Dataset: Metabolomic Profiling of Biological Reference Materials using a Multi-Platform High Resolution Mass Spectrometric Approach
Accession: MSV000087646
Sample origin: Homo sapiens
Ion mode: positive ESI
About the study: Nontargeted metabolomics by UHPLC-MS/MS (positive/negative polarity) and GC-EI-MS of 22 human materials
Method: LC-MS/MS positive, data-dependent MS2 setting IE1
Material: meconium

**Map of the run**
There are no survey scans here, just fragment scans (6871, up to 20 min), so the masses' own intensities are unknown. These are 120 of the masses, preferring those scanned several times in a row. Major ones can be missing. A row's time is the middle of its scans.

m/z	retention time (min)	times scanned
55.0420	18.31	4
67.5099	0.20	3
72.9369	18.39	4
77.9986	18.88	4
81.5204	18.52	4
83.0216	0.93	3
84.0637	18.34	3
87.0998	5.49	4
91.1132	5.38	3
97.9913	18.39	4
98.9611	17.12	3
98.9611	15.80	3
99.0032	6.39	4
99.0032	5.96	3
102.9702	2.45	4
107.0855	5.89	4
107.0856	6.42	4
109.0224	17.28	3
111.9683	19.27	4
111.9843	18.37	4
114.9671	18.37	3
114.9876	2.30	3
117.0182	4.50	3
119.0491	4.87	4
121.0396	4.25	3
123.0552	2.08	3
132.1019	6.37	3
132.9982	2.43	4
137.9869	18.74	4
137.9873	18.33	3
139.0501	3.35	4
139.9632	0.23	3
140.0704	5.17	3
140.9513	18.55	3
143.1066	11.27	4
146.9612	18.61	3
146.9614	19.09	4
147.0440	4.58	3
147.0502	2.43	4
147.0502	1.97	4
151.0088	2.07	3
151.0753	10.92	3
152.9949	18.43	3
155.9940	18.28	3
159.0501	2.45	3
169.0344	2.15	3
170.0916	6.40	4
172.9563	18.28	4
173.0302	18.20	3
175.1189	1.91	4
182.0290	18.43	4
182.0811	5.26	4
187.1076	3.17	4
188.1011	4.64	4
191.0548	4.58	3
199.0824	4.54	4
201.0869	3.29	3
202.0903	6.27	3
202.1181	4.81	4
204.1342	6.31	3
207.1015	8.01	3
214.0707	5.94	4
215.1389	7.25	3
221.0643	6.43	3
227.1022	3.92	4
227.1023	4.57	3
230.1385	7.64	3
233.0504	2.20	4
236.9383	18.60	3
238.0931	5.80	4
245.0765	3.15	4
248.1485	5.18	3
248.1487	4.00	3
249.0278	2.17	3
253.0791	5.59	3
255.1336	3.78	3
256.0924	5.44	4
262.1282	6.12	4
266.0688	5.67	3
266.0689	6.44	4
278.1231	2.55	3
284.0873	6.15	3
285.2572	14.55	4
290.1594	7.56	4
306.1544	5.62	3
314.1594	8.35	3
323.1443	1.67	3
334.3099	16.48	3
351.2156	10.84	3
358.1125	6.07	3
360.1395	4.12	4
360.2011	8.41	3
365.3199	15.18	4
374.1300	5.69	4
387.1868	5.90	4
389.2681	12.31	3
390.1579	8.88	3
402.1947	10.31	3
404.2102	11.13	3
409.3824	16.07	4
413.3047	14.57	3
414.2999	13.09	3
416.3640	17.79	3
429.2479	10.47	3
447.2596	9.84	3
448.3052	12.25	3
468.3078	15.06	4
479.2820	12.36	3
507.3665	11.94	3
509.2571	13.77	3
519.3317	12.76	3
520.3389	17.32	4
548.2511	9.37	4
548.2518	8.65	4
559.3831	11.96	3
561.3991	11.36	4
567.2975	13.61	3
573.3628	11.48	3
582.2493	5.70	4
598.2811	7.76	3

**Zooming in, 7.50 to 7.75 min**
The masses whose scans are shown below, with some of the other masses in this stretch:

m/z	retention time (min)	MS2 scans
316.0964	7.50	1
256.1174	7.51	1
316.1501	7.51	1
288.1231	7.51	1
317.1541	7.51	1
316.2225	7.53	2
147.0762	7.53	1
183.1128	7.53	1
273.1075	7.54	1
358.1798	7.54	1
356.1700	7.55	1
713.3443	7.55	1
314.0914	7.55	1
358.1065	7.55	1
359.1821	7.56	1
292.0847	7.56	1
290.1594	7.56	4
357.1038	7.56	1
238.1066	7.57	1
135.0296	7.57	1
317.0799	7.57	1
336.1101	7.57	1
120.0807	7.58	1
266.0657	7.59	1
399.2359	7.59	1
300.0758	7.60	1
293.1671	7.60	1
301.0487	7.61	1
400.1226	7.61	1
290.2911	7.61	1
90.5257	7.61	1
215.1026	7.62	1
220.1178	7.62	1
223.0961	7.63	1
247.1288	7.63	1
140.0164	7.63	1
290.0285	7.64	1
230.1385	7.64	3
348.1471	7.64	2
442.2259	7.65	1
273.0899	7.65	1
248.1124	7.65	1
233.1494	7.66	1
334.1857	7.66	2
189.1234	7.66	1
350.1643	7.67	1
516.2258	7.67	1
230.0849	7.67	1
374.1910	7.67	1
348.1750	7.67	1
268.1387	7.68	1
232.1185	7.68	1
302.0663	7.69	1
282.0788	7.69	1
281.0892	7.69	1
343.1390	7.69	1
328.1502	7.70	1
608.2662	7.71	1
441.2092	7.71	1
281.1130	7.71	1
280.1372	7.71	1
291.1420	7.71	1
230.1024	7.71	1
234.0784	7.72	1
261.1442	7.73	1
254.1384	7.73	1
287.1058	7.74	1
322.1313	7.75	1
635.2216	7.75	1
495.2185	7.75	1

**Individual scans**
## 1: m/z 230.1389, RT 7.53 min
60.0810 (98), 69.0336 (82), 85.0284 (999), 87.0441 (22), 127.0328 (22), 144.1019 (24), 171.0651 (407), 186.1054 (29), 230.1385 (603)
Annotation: [M+H]+ of CAR 4:1, C11H19NO4 (rule-based lipid annotation).
Fragment ions: 230.1385 C11H20NO4+ precursor; 171.0651 C8H11O4+ (loss of C3H9N); 85.0284 C4H5O2+; 69.0336 C4H5O+; 60.0810 C3H10N+

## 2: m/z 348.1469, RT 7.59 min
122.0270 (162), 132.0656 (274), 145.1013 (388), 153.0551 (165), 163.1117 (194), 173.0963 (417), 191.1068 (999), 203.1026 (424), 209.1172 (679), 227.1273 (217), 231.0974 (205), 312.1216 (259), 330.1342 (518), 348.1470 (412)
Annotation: C15H26NO6S+; most likely C15H25NO6S as [M+H]+. No structure assigned. (p = 0.89).
Fragment ions: 348.1470 C15H26NO6S+ precursor; 227.1273 C12H19O4+; 209.1172 C12H17O3+; 191.1068 C12H15O2+; 173.0963 C12H13O+; 163.1117 C11H15O+; 153.0551 C8H9O3+; 145.1013 C11H13+; 132.0656 C5H10NO3+; 122.0270 C3H8NO2S+

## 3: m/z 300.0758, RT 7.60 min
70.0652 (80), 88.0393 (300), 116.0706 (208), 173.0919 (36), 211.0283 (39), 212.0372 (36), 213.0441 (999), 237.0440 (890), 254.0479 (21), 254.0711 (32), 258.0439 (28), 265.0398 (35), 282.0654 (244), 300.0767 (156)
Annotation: Tentative composition C10H14N5O4S+. (p = 0.84).
Fragment ions: 300.0767 C10H14N5O4S+ precursor; 282.0654 C10H12N5O3S+ (loss of H2O); 237.0440 C9H9N4O2S+ (loss of CH5NO2); 213.0441 C7H9N4O2S+ (loss of C3H5NO2); 116.0706 C5H10NO2+; 88.0393 C3H6NO2+; 70.0652 C4H8N+

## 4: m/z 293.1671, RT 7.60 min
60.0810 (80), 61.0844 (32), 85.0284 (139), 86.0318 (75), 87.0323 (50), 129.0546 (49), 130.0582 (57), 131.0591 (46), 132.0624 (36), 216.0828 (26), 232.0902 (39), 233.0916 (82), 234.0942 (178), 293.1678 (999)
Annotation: Losses from the precursor: C3H9N to 234.0942. By mass alone: 85.0284 C4H5O2+, 60.0810 C3H10N+. Possible markers: 85.0284 (the acylcarnitine marker). No confident formula. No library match.

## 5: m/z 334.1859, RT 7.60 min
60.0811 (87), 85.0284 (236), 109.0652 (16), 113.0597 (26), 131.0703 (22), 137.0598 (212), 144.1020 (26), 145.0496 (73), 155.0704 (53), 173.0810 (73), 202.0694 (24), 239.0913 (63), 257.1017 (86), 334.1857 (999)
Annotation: A weak lead: CAR 8:1;O3, C15H27NO7, [M+H]+. (p = 0.65).
Fragment ions: 334.1857 C15H28NO7+ precursor; 257.1017 C12H17O6+; 239.0913 C12H15O5+; 173.0810 C8H13O4+; 155.0704 C8H11O3+; 145.0496 C6H9O4+; 144.1020 C7H14NO2+; 137.0598 C8H9O2+; 131.0703 C6H11O3+; 113.0597 C6H9O2+; 109.0652 C7H9O+; 85.0284 C4H5O2+; 60.0811 C3H10N+

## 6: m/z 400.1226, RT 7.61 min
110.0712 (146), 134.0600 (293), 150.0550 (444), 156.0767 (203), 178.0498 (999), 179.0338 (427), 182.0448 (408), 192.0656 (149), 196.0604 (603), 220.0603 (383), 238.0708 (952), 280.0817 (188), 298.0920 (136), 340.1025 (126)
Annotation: Ion formula C17H22NO10+; adduct and structure open. (p = 1.00).
Fragment ions: 340.1025 C15H18NO8+ (loss of C2H4O2); 298.0920 C13H16NO7+; 280.0817 C13H14NO6+; 238.0708 C11H12NO5+; 220.0603 C11H10NO4+; 196.0604 C9H10NO4+; 192.0656 C10H10NO3+; 182.0448 C8H8NO4+; 179.0338 C9H7O4+; 178.0498 C9H8NO3+; 150.0550 C8H8NO2+; 134.0600 C8H8NO+

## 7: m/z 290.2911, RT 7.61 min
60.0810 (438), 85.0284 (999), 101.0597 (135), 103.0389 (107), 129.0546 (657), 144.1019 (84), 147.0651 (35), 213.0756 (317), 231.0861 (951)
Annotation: By mass alone: 85.0284 C4H5O2+, 60.0810 C3H10N+. Possible markers: 85.0284 (the acylcarnitine marker). No confident formula. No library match.

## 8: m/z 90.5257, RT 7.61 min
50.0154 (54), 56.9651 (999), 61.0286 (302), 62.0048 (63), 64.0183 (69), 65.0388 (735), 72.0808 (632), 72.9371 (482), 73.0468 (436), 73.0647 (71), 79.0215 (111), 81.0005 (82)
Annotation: No confident formula. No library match.

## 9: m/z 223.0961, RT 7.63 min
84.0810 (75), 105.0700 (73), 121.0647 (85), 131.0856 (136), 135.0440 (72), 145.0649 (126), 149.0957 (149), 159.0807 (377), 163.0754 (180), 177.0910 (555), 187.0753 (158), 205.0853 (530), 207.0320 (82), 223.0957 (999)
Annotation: Losses from the precursor: H2O to 205.0853, CH2O2 to 177.0910, C2H4O2 to 163.0754, CH2O2 + H2O to 159.0807. By mass alone: 149.0957 C10H13O+, 131.0856 C10H11+, 121.0647 C8H9O+, 105.0700 C8H9+, 84.0810 C5H10N+. No confident formula. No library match.

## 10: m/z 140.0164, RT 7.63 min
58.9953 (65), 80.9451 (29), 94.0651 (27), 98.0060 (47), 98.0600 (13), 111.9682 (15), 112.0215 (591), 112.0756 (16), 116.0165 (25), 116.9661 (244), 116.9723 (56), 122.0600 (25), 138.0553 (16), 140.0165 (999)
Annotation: Ion formula C6H6NOS+; adduct and structure open. (p = 0.99).
Fragment ions: 140.0165 C6H6NOS+ precursor; 112.0215 C5H6NS+ (loss of CO); 98.0060 C4H4NS+ (loss of C2H2O); 58.9953 C2H3S+ (loss of C4H3NO)

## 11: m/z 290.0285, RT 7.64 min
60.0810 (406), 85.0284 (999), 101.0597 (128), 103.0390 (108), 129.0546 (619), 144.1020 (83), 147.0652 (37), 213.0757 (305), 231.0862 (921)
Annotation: By mass alone: 103.0390 C4H7O3+, 85.0284 C4H5O2+, 60.0810 C3H10N+. Possible markers: 85.0284 (the acylcarnitine marker). No confident formula. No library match.

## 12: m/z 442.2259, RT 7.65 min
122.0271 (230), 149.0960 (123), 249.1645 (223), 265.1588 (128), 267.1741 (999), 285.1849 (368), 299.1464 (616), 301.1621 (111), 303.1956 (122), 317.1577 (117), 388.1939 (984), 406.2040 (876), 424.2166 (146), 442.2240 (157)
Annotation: C22H36NO6S+; most likely C22H35NO6S as [M+H]+. No structure assigned. (p = 0.93).
Fragment ions: 442.2240 C22H36NO6S+ precursor; 424.2166 C22H34NO5S+ (loss of H2O); 406.2040 C22H32NO4S+ (loss of 2 H2O); 388.1939 C22H30NO3S+ (loss of 3 H2O); 317.1577 C19H25O2S+; 303.1956 C19H27O3+; 301.1621 C19H25OS+; 299.1464 C19H23OS+; 285.1849 C19H25O2+; 267.1741 C19H23O+; 265.1588 C19H21O+; 249.1645 C19H21+; 149.0960 C10H13O+; 122.0271 C3H8NO2S+

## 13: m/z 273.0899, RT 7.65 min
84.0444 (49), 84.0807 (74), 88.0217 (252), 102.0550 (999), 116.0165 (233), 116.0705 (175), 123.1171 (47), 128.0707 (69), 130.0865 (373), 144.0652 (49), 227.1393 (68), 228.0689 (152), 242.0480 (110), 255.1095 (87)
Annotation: C11H17N2O4S+; most likely C11H16N2O4S as [M+H]+. No structure assigned. (p = 0.79). Class: Carboxylic acids and derivatives.
Fragment ions: 242.0480 C10H12NO4S+ (loss of CH5N); 228.0689 C10H14NO3S+ (loss of CH3NO); 144.0652 C6H10NO3+; 130.0865 C6H12NO2+; 128.0707 C6H10NO2+; 123.1171 C9H15+; 116.0705 C5H10NO2+; 116.0165 C4H6NOS+; 102.0550 C4H8NO2+; 88.0217 C3H6NS+; 84.0807 C5H10N+; 84.0444 C4H6NO+

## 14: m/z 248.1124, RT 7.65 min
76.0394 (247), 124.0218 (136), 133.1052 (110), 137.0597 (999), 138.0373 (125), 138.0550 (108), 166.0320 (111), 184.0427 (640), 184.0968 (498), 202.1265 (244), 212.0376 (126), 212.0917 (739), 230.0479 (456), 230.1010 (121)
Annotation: Ion formula C10H18NO6+; adduct and structure open. (p = 0.96). Class: Carboxylic acids and derivatives.
Fragment ions: 212.0917 C10H14NO4+ (loss of 2 H2O); 184.0968 C9H14NO3+ (loss of CH2O2 + H2O); 138.0550 C7H8NO2+; 137.0597 C8H9O2+; 76.0394 C2H6NO2+

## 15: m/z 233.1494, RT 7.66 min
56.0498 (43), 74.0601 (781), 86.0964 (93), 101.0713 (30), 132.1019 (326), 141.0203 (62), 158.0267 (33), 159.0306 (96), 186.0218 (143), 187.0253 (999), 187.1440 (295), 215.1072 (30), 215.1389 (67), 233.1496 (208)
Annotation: C10H21N2O4+; most likely C10H20N2O4 as [M+H]+. No structure assigned. (p = 0.89). Class: Carboxylic acids and derivatives.
Fragment ions: 233.1496 C10H21N2O4+ precursor; 215.1389 C10H19N2O3+ (loss of H2O); 187.1440 C9H19N2O2+ (loss of CH2O2); 132.1019 C6H14NO2+; 86.0964 C5H12N+; 74.0601 C3H8NO+; 56.0498 C3H6N+
Possible structures for C10H20N2O4 [M+H]+ (probability): Threonylleucine, CC(C)CC(NC(=O)C(N)C(C)O)C(=O)O 14%; 2-[(3-amino-2-hydroxybutanoyl)amino]-4-methylpentanoic acid, CC(C)CC(NC(=O)C(O)C(C)N)C(=O)O 9%; not listed 77%

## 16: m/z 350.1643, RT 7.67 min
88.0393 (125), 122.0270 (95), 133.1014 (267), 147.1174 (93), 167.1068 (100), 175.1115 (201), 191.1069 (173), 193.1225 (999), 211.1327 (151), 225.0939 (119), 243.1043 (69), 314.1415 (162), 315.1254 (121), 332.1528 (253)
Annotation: Losses from the precursor: H2O to 332.1528. By mass alone: 167.1068 C10H15O2+, 147.1174 C11H15+, 133.1014 C10H13+, 88.0393 C3H6NO2+. No confident formula. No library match.

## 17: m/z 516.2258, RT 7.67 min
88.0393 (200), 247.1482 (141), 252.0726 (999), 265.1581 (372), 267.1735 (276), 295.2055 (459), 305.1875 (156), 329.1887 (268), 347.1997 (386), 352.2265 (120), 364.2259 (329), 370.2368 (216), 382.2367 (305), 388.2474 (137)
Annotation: By mass alone: 88.0393 C3H6NO2+. No confident formula. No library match.

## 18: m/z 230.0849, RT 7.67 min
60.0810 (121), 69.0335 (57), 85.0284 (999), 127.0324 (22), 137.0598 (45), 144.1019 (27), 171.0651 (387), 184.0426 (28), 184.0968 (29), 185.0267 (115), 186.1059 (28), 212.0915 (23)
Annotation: Losses from the precursor: C2H7N to 185.0267. By mass alone: 85.0284 C4H5O2+, 69.0335 C4H5O+, 60.0810 C3H10N+. Possible markers: 85.0284 (the acylcarnitine marker). No confident formula. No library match.

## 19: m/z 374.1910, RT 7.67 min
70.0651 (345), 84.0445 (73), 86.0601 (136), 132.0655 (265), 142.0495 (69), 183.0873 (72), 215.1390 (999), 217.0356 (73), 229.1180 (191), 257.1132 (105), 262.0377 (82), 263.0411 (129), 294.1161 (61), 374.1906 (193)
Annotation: Tentative composition C16H28N3O7+. (p = 0.59).
Fragment ions: 374.1906 C16H28N3O7+ precursor; 257.1132 C11H17N2O5+; 229.1180 C10H17N2O4+; 215.1390 C10H19N2O3+; 142.0495 C6H8NO3+; 132.0655 C5H10NO3+; 86.0601 C4H8NO+; 84.0445 C4H6NO+; 70.0651 C4H8N+

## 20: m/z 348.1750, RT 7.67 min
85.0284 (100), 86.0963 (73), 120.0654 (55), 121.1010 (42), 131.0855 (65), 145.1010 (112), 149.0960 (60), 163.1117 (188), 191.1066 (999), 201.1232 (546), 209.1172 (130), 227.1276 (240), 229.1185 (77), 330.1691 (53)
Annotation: Tentative composition C14H26N3O7+. This scan alone may not settle the call. (p = 0.51).
Fragment ions: 229.1185 C10H17N2O4+; 227.1276 C12H19O4+; 209.1172 C12H17O3+; 201.1232 C9H17N2O3+; 191.1066 C12H15O2+; 163.1117 C11H15O+; 149.0960 C10H13O+; 145.1010 C11H13+; 131.0855 C10H11+; 121.1010 C9H13+; 120.0654 C4H10NO3+; 86.0963 C5H12N+; 85.0284 C4H5O2+
Possible structures for C14H25N3O7 [M+H]+ (probability): Asp-Leu-Thr, CC(C)CC(NC(=O)C(N)CC(=O)O)C(=O)NC(C(=O)O)C(C)O 9%; Asp-Ile-Thr, CCC(C)C(NC(=O)C(N)CC(=O)O)C(=O)NC(C(=O)O)C(C)O 6%; not listed 85%

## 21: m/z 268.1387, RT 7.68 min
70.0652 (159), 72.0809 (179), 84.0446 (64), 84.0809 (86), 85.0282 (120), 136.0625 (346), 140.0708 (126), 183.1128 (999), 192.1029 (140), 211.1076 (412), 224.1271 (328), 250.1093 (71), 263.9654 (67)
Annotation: By mass alone: 140.0708 C7H10NO2+, 84.0809 C5H10N+, 84.0446 C4H6NO+, 72.0809 C4H10N+, 70.0652 C4H8N+. Possible markers: 70.0652 (proline immonium). No confident formula. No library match.

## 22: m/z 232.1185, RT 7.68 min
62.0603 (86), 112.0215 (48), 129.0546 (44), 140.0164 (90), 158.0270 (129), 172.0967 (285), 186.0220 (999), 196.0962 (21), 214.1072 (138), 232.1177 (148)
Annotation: Tentative composition C10H18NO5+. This scan alone may not settle the call. Much of the strong signal is not assigned to this ion.

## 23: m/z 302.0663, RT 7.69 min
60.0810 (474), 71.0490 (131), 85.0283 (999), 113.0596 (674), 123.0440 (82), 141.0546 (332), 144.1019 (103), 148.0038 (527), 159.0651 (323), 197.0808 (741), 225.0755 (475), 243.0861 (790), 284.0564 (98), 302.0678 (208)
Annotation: A weak lead: FA 8:2;O2 amide of taurine, C10H17NO6S, [M+Na]+. This ion alone may not settle the call. (p = 0.51).
Fragment ions: 302.0678 C10H17NNaO6S+ precursor; 284.0564 C10H15NNaO5S+ (loss of H2O); 197.0808 C10H13O4+; 159.0651 C7H11O4+; 144.1019 C7H14NO2+; 141.0546 C7H9O3+; 123.0440 C7H7O2+; 113.0596 C6H9O2+; 85.0283 C4H5O2+; 71.0490 C4H7O+; 60.0810 C3H10N+

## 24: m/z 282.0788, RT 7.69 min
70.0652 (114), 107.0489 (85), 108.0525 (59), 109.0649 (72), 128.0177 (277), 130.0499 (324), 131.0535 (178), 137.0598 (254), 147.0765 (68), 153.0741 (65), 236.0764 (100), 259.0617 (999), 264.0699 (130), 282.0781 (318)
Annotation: By mass alone: 137.0598 C8H9O2+, 130.0499 C5H8NO3+, 109.0649 C7H9O+, 107.0489 C7H7O+, 70.0652 C4H8N+. No confident formula. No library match.

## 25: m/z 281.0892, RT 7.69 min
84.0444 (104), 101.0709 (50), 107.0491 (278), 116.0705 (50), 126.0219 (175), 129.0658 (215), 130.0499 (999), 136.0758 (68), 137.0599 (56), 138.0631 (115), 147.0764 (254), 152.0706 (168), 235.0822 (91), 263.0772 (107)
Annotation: Tentative composition C10H18NO6S+. What was isolated is the M+1 isotope of that ion. (p = 0.69)

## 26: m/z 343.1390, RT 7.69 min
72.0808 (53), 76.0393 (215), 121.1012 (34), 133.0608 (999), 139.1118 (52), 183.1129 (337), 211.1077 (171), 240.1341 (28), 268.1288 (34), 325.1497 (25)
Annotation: By mass alone: 139.1118 C9H15O+, 76.0393 C2H6NO2+, 72.0808 C4H10N+. Ranked ion formulas (unconfirmed): C17H19N4O4+ 0.10. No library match.

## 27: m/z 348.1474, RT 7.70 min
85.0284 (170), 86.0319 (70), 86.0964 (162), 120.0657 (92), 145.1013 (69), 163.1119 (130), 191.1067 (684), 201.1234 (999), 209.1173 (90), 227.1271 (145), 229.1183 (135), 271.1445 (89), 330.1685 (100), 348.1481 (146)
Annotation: C15H26NO6S+; most likely C15H25NO6S as [M+H]+. No structure assigned. This scan alone may not settle the call. (p = 0.74).
Fragment ions: 348.1481 C15H26NO6S+ precursor; 227.1271 C12H19O4+; 209.1173 C12H17O3+; 191.1067 C12H15O2+; 163.1119 C11H15O+; 145.1013 C11H13+; 120.0657 C4H10NO3+; 86.0964 C5H12N+; 85.0284 C4H5O2+

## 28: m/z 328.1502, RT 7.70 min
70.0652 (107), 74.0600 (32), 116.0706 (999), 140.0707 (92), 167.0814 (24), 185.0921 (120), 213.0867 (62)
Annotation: C14H22N3O6+; most likely C14H21N3O6 as [M+H]+. No structure assigned. (p = 0.91).
Fragment ions: 213.0867 C9H13N2O4+; 185.0921 C8H13N2O3+; 140.0707 C7H10NO2+; 116.0706 C5H10NO2+; 70.0652 C4H8N+
Possible structures (probability): CC(O)C(NC(=O)C1CCC(=O)N1)C(=O)N1CCCC1C(=O)O as [M+H]+ (in silico) 16%; Glu-Thr-Pro, CC(O)C(NC(=O)C(N)CCC(=O)O)C(=O)N1CCCC1C(=O)O as [M+H-H2O]+ 5%; not listed 79%

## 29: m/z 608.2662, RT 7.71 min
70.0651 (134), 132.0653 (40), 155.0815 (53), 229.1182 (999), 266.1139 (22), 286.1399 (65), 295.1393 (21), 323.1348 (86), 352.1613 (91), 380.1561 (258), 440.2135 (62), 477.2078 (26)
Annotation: By mass alone: 155.0815 C7H11N2O2+, 70.0651 C4H8N+. No confident formula. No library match.

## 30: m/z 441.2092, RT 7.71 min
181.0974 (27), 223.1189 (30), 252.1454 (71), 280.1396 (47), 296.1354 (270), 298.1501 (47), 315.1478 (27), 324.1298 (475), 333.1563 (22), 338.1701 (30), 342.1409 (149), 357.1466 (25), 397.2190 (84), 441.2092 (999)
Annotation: Losses from the precursor: CO2 to 397.2190. No confident formula. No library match.

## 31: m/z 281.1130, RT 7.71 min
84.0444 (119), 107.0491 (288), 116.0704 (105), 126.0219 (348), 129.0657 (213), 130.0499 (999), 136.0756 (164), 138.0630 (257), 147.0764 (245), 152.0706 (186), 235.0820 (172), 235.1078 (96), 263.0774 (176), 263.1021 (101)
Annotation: C13H17N2O5+; most likely C13H16N2O5 as [M+H]+. No structure assigned. This scan alone may not settle the call. (p = 0.80).
Fragment ions: 263.1021 C13H15N2O4+ (loss of H2O); 235.1078 C12H15N2O3+ (loss of CH2O2); 152.0706 C8H10NO2+; 147.0764 C5H11N2O3+; 136.0756 C8H10NO+; 130.0499 C5H8NO3+; 129.0657 C5H9N2O2+; 116.0704 C5H10NO2+; 107.0491 C7H7O+; 84.0444 C4H6NO+

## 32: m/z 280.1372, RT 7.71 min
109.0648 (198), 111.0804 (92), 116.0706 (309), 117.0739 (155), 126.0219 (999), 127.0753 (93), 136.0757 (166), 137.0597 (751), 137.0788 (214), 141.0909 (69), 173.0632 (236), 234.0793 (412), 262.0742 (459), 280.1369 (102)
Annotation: By mass alone: 141.0909 C8H13O2+, 136.0757 C8H10NO+, 127.0753 C7H11O2+, 116.0706 C5H10NO2+, 111.0804 C7H11O+, 109.0648 C7H9O+. Possible markers: 136.0757 (tyrosine immonium). No confident formula. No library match.

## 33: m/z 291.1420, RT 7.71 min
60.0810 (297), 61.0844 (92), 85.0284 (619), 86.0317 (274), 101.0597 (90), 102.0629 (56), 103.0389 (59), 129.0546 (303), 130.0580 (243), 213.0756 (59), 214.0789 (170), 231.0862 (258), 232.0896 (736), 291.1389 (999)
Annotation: By mass alone: 129.0546 C6H9O3+, 103.0389 C4H7O3+, 101.0597 C5H9O2+, 85.0284 C4H5O2+, 60.0810 C3H10N+. Possible markers: 85.0284 (the acylcarnitine marker). No confident formula. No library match.

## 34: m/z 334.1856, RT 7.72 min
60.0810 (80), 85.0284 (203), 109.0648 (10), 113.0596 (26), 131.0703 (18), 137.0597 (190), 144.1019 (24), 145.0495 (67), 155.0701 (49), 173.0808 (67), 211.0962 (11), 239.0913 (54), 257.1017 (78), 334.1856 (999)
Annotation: Ion formula C15H28NO7+; adduct and structure open. (p = 1.00). Class: Fatty Acyls.
Fragment ions: 334.1856 C15H28NO7+ precursor; 257.1017 C12H17O6+; 239.0913 C12H15O5+; 173.0808 C8H13O4+; 155.0701 C8H11O3+; 145.0495 C6H9O4+; 144.1019 C7H14NO2+; 137.0597 C8H9O2+; 131.0703 C6H11O3+; 113.0596 C6H9O2+; 109.0648 C7H9O+; 85.0284 C4H5O2+; 60.0810 C3H10N+

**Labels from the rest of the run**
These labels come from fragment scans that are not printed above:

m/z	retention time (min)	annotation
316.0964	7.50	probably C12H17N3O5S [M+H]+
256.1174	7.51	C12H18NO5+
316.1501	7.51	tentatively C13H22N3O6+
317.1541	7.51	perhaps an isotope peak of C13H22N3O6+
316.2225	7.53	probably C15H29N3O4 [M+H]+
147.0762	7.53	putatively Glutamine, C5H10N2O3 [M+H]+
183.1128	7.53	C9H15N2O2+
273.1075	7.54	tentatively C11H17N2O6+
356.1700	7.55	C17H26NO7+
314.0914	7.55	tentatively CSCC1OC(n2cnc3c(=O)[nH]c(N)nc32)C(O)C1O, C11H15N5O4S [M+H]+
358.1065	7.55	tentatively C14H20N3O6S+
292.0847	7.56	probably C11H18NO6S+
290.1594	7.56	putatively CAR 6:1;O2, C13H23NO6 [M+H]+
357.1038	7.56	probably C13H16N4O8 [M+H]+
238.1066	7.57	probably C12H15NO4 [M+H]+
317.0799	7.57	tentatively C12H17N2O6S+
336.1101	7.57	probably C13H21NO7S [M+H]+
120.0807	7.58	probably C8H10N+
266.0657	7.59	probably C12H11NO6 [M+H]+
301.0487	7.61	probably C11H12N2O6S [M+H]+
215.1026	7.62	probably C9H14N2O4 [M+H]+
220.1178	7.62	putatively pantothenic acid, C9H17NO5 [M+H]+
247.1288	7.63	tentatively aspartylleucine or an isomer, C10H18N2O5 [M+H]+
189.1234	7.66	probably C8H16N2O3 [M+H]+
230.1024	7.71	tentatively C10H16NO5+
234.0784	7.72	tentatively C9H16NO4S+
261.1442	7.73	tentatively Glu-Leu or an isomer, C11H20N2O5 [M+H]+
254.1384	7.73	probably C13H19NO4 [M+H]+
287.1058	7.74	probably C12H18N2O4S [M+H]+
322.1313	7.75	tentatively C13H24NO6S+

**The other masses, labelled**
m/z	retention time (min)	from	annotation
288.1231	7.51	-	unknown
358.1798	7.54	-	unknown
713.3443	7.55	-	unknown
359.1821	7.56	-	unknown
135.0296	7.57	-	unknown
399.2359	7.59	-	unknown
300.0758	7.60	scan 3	tentatively C10H14N5O4S+
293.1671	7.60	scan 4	unknown
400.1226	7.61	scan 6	C17H22NO10+
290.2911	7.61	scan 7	unknown
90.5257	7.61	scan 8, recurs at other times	unknown (perhaps background, or a peak's tail)
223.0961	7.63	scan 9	unknown
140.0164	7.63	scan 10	C6H6NOS+
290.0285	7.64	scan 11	unknown
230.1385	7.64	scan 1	CAR 4:1, C11H19NO4 [M+H]+
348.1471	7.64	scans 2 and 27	probably C15H25NO6S [M+H]+
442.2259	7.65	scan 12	probably C22H35NO6S [M+H]+
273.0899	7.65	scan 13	probably C11H16N2O4S [M+H]+
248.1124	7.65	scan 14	C10H18NO6+
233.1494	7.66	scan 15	probably C10H20N2O4 [M+H]+
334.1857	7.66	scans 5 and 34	tentatively CAR 8:1;O3, C15H27NO7 [M+H]+
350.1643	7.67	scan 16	unknown
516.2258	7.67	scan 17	unknown
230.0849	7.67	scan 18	unknown
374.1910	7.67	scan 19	tentatively C16H28N3O7+
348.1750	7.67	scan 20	tentatively C14H26N3O7+
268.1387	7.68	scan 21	unknown
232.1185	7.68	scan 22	tentatively C10H18NO5+ (the spectrum may be mixed)
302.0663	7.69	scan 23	tentatively FA 8:2;O2 amide of taurine, C10H17NO6S [M+Na]+
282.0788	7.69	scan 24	unknown
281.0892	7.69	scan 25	perhaps an isotope peak of C10H18NO6S+
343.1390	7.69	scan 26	unknown
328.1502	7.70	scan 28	probably C14H21N3O6 [M+H]+
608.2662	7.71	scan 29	unknown
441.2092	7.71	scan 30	unknown
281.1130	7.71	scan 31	probably C13H16N2O5 [M+H]+
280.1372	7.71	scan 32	unknown
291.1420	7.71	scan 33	unknown
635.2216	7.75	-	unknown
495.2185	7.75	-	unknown